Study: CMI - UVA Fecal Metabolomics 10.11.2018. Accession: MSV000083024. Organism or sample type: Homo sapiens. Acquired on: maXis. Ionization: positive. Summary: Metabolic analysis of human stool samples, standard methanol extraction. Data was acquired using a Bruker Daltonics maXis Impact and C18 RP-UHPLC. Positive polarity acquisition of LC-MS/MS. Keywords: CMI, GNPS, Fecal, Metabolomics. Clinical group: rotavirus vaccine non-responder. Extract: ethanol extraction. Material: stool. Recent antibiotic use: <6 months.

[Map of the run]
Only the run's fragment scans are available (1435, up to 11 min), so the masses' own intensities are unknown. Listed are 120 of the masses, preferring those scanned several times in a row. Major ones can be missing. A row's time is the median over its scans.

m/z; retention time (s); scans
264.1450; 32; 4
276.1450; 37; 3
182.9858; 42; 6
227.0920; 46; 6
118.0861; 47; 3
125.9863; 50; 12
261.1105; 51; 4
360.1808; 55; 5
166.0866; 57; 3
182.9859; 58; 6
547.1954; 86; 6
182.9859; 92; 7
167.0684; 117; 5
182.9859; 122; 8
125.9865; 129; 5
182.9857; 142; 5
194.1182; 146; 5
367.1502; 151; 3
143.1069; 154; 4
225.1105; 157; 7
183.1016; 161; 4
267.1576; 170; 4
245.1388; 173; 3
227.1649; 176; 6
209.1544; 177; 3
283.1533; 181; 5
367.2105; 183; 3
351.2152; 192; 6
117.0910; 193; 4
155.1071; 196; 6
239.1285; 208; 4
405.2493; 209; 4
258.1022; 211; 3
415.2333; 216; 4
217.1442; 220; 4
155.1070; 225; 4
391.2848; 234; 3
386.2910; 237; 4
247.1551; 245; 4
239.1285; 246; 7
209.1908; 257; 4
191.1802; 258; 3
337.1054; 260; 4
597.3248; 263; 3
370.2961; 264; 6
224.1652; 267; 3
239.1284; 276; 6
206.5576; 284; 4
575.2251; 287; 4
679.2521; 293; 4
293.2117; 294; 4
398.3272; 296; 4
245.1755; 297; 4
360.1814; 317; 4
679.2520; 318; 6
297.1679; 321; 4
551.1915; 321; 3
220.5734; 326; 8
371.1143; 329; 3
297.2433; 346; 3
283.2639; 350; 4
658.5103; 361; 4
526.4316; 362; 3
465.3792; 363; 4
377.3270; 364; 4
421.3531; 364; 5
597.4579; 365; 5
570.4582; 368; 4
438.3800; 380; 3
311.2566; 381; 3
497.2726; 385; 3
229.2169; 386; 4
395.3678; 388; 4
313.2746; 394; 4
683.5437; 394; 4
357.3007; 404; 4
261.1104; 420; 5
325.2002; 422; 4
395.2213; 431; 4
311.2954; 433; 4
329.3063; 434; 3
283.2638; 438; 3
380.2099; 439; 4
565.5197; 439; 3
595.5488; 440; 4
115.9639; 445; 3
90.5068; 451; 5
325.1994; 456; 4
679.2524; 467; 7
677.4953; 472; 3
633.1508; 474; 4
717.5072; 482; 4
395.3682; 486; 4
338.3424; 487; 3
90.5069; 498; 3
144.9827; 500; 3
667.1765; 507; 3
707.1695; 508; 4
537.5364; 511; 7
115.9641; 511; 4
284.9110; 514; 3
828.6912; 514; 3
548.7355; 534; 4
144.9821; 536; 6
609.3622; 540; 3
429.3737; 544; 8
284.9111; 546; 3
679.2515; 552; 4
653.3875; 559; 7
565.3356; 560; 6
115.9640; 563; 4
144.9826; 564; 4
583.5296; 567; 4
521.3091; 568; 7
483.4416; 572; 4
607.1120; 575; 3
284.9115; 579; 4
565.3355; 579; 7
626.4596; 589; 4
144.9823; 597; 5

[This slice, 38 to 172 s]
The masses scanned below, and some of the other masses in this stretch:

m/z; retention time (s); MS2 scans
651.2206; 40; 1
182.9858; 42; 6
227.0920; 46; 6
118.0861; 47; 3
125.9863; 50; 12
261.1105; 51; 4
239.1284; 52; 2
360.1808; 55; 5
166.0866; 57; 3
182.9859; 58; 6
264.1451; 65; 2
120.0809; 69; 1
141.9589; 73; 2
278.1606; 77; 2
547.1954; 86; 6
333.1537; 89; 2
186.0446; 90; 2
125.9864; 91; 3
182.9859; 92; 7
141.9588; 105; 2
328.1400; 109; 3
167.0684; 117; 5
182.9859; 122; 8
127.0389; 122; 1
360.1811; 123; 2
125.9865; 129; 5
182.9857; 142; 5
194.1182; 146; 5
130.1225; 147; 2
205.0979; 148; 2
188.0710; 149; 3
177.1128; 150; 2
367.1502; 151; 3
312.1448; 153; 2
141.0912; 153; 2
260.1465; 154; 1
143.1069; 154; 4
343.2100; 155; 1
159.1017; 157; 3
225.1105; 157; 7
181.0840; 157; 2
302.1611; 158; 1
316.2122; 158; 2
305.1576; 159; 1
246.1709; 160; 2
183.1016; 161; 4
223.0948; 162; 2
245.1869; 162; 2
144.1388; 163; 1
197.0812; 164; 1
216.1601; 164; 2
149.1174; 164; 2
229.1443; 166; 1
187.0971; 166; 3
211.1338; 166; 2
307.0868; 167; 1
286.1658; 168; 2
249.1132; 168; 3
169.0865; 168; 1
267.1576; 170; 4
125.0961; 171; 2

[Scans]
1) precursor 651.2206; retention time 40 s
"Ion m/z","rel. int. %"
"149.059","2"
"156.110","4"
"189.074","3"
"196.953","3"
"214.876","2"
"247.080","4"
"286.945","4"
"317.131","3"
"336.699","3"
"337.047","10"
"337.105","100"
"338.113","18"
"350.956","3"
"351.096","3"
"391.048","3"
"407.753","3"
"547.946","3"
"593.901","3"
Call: Ion formula probably C36H36NaO10+. Confidence 0.57.

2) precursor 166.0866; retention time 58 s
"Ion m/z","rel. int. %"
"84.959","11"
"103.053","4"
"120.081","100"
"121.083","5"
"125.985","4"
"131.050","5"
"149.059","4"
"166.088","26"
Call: Phenylalanine, NC(Cc1ccccc1)C(=O)O; C9H11NO2, [M+H]+. No standard was run. Confidence 0.90. Class: Carboxylic acids and derivatives.
Peak assignments: 166.088 C9H12NO2+ precursor; 131.050 C9H7O+ (H2O + NH3 lost); 120.081 C8H10N+ phenylalanine immonium; 103.053 C8H7+ (CH5NO2 lost)
Ranked candidates for C9H11NO2 [M+H]+: Phenylalanine, NC(Cc1ccccc1)C(=O)O, p=90%; none of these, p=10%

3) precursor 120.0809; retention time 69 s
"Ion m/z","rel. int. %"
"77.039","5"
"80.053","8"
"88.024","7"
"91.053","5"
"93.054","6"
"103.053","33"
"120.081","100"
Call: Composition C8H10N+; not identified further. Confidence 1.00.
Peak assignments: 120.081 C8H10N+ precursor; 103.053 C8H7+ (NH3 lost); 77.039 C6H5+ (C2H5N lost)

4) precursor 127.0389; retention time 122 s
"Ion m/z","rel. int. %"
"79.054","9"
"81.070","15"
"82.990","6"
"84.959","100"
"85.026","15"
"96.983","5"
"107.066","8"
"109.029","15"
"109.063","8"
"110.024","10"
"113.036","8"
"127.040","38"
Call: Ion formula probably C6H7O3+. Some main peaks are unassigned, so the spectrum may be mixed.

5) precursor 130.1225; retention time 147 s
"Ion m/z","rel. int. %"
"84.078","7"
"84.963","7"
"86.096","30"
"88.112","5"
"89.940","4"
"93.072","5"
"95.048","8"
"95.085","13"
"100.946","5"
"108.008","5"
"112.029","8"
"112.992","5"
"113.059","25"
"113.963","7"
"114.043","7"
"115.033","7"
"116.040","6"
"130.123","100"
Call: Likely formula C7H15NO ([M+H]+, ion C7H16NO+).

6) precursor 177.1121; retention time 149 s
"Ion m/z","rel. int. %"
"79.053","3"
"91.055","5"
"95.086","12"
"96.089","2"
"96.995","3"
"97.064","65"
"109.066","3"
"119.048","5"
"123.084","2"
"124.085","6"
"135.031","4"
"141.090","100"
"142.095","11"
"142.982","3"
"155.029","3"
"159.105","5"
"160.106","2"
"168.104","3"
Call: Likely formula C8H16O4 ([M+H]+, ion C8H17O4+). Confidence 0.96.
Peak assignments: 141.090 C8H13O2+ (2 H2O lost); 97.064 C6H9O+; 95.086 C7H11+; 91.055 C7H7+
Ranked candidates for C8H16O4 [M+H]+: CC(O)C1(O)CCC(O)OC1C (in silico), p=8%; 2,3-Dihydropyrenophorolic acid, CC(O)CCC(O)CCC(=O)O, p=4%; none of these, p=88%

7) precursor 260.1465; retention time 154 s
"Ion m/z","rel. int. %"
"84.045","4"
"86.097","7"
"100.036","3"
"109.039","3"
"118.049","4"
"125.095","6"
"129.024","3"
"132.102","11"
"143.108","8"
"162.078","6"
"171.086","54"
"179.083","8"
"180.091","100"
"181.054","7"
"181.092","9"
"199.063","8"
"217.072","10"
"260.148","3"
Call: Fragments with one fitting formula: 171.086 C6H11N4O2+, 86.097 C5H12N+. Formula: undetermined. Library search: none.

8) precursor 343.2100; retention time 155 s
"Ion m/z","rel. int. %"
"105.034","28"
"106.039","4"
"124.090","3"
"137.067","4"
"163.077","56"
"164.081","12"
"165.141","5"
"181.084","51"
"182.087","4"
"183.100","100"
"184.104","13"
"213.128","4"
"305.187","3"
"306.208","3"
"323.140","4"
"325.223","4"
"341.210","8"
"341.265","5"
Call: Composition C16H32NaO6+; not identified further. A better scan would help confirm this. Confidence 0.95.
Peak assignments: 181.084 C8H14NaO3+; 105.034 C7H5O+

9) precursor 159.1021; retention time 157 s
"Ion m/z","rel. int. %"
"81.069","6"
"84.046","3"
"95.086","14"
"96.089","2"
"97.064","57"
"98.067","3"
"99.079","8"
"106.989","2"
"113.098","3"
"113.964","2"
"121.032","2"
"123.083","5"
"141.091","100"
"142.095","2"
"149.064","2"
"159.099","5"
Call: Likely formula C8H14O3 ([M+H]+, ion C8H15O3+). Confidence 0.98.
Peak assignments: 141.091 C8H13O2+ (H2O lost); 97.064 C6H9O+ (C2H6O2 lost); 95.086 C7H11+ (CH2O2 + H2O lost); 81.069 C6H9+ (C2H6O3 lost)
Ranked candidates for C8H14O3 [M+H]+: 7-keto-n-caprylic acid, CC(=O)CCCCCC(=O)O, p=10%; none of these, p=90%

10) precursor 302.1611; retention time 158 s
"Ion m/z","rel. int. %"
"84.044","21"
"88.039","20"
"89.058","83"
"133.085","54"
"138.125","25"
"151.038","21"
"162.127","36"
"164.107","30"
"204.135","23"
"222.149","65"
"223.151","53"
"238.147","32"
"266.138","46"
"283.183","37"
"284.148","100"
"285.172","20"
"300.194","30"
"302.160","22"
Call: Ion formula probably C14H24NO6+.

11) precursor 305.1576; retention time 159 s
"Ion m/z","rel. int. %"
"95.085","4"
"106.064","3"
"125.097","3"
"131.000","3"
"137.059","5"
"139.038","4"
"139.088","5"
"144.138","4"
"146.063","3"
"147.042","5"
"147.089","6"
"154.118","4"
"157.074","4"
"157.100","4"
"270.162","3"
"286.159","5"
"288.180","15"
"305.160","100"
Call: Composition C12H26NaO7+; not identified further. This ion alone may not settle the call.

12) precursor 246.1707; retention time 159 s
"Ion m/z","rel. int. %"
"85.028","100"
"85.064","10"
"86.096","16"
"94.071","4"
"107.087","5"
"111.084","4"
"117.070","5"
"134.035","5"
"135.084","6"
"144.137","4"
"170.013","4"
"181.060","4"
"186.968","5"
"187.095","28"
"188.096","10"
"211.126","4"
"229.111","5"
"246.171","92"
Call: Composition C12H24NO4+; not identified further. Confidence 0.99.
Peak assignments: 246.171 C12H24NO4+ precursor; 187.095 C9H15O4+ (C3H9N lost); 117.070 C9H9+; 107.087 C8H11+; 86.096 C5H12N+; 85.064 C5H9O+; 85.028 C4H5O2+

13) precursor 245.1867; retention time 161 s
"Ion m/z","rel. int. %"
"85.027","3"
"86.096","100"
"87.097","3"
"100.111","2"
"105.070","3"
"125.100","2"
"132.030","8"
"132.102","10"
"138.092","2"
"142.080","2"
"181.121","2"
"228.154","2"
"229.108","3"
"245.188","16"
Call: Tentatively Leucylleucine, CC(C)CC(N)C(=O)NC(CC(C)C)C(=O)O or a related isomer (C12H24N2O3, [M+H]+). Confidence 0.52. Class: Carboxylic acids and derivatives. A better scan would help confirm this.
Peak assignments: 245.188 C12H25N2O3+ precursor; 132.102 C6H14NO2+; 86.096 C5H12N+
Ranked candidates for C12H24N2O3 [M+H]+: Leucylleucine, CC(C)CC(N)C(=O)NC(CC(C)C)C(=O)O, p=19%; H-Leu-Ile-OH, CCC(C)C(NC(=O)C(N)CC(C)C)C(=O)O, p=9%; none of these, p=72%

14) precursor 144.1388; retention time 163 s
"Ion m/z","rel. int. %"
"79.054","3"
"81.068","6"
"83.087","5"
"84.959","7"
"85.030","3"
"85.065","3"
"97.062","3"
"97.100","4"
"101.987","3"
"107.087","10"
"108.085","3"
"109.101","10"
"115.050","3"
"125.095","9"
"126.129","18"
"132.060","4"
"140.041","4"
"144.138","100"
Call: Composition C8H18NO+; not identified further.

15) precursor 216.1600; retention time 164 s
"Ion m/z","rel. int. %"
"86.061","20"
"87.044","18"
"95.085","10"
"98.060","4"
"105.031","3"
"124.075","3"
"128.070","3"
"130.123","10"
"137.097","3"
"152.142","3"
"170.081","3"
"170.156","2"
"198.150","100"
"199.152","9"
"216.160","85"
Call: Likely formula C11H21NO3 ([M+H]+, ion C11H22NO3+). Confidence 0.91. Class: Carboxylic acids and derivatives.
Peak assignments: 216.160 C11H22NO3+ precursor; 198.150 C11H20NO2+ (H2O lost); 130.123 C7H16NO+ (C4H6O2 lost); 98.060 C5H8NO+; 95.085 C7H11+; 87.044 C4H7O2+; 86.061 C4H8NO+

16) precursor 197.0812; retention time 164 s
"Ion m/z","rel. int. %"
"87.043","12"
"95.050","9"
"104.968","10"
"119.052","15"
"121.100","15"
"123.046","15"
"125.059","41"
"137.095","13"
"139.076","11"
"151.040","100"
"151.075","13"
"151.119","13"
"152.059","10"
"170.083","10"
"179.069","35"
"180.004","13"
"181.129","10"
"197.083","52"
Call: Mass differences fit CH3NO to 152.059, CH2O2 to 151.075. Fragments with one fitting formula: 95.050 C6H7O+, 87.043 C4H7O2+. Formula: undetermined. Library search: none.

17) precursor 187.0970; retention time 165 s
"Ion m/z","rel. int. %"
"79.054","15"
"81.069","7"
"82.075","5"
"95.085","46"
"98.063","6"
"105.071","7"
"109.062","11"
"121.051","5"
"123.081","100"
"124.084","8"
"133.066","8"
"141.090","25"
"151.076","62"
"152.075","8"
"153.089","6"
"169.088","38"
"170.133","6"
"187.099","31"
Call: Likely formula C9H14O4 ([M+H]+, ion C9H15O4+). A better scan would help confirm this. Confidence 0.91.
Peak assignments: 187.099 C9H15O4+ precursor; 151.076 C9H11O2+ (2 H2O lost); 123.081 C8H11O+ (CH2O2 + H2O lost); 121.051 C4H9O4+ (C5H6 lost); 95.085 C7H11+ (C2H4O4 lost); 81.069 C6H9+; 79.054 C6H7+

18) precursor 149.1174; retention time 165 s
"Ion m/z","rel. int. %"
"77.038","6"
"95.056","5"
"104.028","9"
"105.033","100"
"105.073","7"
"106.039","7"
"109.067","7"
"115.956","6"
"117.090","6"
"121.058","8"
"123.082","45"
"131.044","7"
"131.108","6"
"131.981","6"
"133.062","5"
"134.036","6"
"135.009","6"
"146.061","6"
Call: Ion formula probably C7H17O3+.

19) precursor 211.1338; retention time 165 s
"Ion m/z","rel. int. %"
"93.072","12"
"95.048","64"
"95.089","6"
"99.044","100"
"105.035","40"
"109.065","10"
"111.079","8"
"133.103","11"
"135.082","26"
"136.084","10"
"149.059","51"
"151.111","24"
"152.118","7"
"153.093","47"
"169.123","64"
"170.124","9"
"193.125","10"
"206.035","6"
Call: Likely formula C12H18O3 ([M+H]+, ion C12H19O3+). Confidence 0.79.
Peak assignments: 169.123 C10H17O2+ (C2H2O lost); 151.111 C10H15O+ (C2H4O2 lost); 149.059 C9H9O2+; 135.082 C9H11O+ (C3H8O2 lost); 109.065 C7H9O+; 99.044 C5H7O2+; 95.048 C6H7O+

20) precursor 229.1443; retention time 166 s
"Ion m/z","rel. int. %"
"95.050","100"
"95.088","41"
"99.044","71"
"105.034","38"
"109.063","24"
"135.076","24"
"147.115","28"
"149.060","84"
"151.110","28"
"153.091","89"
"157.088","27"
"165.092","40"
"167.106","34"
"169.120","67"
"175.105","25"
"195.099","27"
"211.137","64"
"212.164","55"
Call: Composition C12H21O4+; not identified further.

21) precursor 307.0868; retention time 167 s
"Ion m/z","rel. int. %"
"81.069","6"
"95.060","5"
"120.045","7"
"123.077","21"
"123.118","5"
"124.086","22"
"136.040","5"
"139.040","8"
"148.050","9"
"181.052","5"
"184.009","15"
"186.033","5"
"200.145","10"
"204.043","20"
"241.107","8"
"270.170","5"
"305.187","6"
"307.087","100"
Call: Composition C13H15N4O3S+; not identified further. Confidence 0.99. Class: Benzene and substituted derivatives.
Peak assignments: 307.087 C13H15N4O3S+ precursor; 241.107 C13H13N4O+ (H2O2S lost); 204.043 C6H10N3O3S+; 186.033 C6H8N3O2S+; 148.050 C7H6N3O+; 139.040 C7H7O3+; 136.040 C7H6NO2+; 120.045 C7H6NO+; 95.060 C5H7N2+; 81.069 C6H9+

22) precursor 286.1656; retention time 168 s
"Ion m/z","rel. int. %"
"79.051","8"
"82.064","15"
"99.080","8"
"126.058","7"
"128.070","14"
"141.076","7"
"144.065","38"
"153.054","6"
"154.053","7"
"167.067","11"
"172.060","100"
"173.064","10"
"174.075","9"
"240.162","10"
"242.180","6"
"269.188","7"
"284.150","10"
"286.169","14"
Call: Likely formula C14H23NO5 ([M+H]+, ion C14H24NO5+). Confidence 0.81.
Peak assignments: 172.060 C7H10NO4+; 153.054 C8H9O3+; 144.065 C6H10NO3+; 128.070 C6H10NO2+; 99.080 C6H11O+; 82.064 C5H8N+

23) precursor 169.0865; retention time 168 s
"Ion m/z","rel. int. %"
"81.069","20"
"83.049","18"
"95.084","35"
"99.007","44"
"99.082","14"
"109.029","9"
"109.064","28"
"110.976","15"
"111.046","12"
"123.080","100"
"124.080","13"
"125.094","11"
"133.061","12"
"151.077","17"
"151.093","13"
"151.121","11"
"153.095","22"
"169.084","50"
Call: Elutes with scan 17, and the two masses fit one molecule, C9H14O4, as [M+H]+ there and [M+H-H2O]+ here. Without that clue: Mass differences fit CH2O2 to 123.080, C2H4O2 to 109.064. Candidate ion formulas, none certain: C9H13O3+, score 0.95. If right, neutral C9H12O3, [M+H]+. Assuming C9H13O3+: fragment formulas: 123.080 C8H11O+, 109.064 C7H9O+, 109.029 C6H5O2+, 99.082 C6H11O+, 99.007 C4H3O3+, 95.084 C7H11+, 83.049 C5H7O+, 81.069 C6H9+. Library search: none.

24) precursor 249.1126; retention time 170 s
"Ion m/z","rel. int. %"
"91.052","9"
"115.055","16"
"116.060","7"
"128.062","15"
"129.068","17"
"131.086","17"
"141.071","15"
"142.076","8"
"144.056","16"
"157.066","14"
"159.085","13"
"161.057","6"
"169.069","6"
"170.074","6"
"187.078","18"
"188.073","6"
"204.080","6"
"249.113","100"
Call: Composition C14H17O4+; not identified further. A better scan would help confirm this.

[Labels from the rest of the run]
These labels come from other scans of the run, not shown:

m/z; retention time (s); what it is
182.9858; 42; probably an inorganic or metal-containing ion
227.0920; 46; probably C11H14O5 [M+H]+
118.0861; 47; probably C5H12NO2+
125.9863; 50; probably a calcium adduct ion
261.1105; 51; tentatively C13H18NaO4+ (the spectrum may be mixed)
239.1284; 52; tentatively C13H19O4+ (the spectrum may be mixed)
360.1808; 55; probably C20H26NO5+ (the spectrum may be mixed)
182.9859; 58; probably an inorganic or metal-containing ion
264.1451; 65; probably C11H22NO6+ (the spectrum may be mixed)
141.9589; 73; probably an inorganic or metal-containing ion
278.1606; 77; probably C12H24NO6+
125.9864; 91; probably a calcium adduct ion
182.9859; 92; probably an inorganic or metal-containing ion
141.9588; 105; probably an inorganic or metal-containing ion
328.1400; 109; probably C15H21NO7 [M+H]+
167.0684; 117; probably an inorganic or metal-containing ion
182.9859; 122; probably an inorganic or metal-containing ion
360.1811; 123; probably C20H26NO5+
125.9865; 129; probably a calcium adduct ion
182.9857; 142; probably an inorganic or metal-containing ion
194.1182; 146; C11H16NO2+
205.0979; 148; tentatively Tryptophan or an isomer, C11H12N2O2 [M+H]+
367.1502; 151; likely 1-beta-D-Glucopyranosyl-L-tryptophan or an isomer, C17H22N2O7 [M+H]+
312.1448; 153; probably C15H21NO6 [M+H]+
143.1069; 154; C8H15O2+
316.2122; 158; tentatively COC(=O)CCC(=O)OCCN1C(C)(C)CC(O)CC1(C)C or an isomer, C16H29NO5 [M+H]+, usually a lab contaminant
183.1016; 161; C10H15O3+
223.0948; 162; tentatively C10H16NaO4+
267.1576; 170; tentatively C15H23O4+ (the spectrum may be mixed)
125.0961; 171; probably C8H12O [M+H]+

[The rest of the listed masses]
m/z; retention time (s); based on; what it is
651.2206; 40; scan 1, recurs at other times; tentatively C36H36NaO10+ (perhaps background, or a peak's tail)
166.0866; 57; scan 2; Phenylalanine, C9H11NO2 [M+H]+
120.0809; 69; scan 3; C8H10N+
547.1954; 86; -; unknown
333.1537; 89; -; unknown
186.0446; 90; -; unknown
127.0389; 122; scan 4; tentatively C6H7O3+ (the spectrum may be mixed)
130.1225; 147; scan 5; probably C7H15NO [M+H]+
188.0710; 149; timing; probably [M+H-NH3]+ of the molecule that gives 205.0979 (tentatively Tryptophan or an isomer)
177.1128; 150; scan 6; probably C8H16O4 [M+H]+
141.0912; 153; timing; probably [M+H-H2O]+ of the molecule that gives 159.1017 (C8H14O3)
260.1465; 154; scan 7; unknown
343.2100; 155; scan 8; probably C16H32NaO6+
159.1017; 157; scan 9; probably C8H14O3 [M+H]+
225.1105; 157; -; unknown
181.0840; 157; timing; probably [M+Na]+ of the molecule that gives 159.1017 (C8H14O3)
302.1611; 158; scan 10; tentatively C14H24NO6+
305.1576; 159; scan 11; probably C12H26NaO7+
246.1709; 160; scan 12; C12H24NO4+
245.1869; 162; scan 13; tentatively Leucylleucine or an isomer, C12H24N2O3 [M+H]+
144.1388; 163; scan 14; probably C8H18NO+
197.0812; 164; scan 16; unknown
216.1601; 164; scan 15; probably C11H21NO3 [M+H]+
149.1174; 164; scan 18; tentatively C7H17O3+
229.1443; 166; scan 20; probably C12H21O4+
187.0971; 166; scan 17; probably C9H14O4 [M+H]+
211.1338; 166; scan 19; probably C12H18O3 [M+H]+
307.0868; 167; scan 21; C13H15N4O3S+
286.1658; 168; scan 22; probably C14H23NO5 [M+H]+
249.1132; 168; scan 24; probably C14H17O4+
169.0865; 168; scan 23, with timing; probably [M+H-H2O]+ of the molecule that gives 187.0971 (C9H14O4)

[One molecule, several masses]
- At 148 s, 2 masses probably come from one molecule, tentatively Tryptophan or an isomer (C11H12N2O2): 205.0979 [M+H]+ and 188.0710 [M+H-NH3]+.
- At 157 s, 3 masses probably come from one molecule, C8H14O3: 159.1017 [M+H]+, 181.0840 [M+Na]+ and 141.0912 [M+H-H2O]+.
- At 166 s, 2 masses probably come from one molecule, C9H14O4: 187.0971 [M+H]+ and 169.0865 [M+H-H2O]+.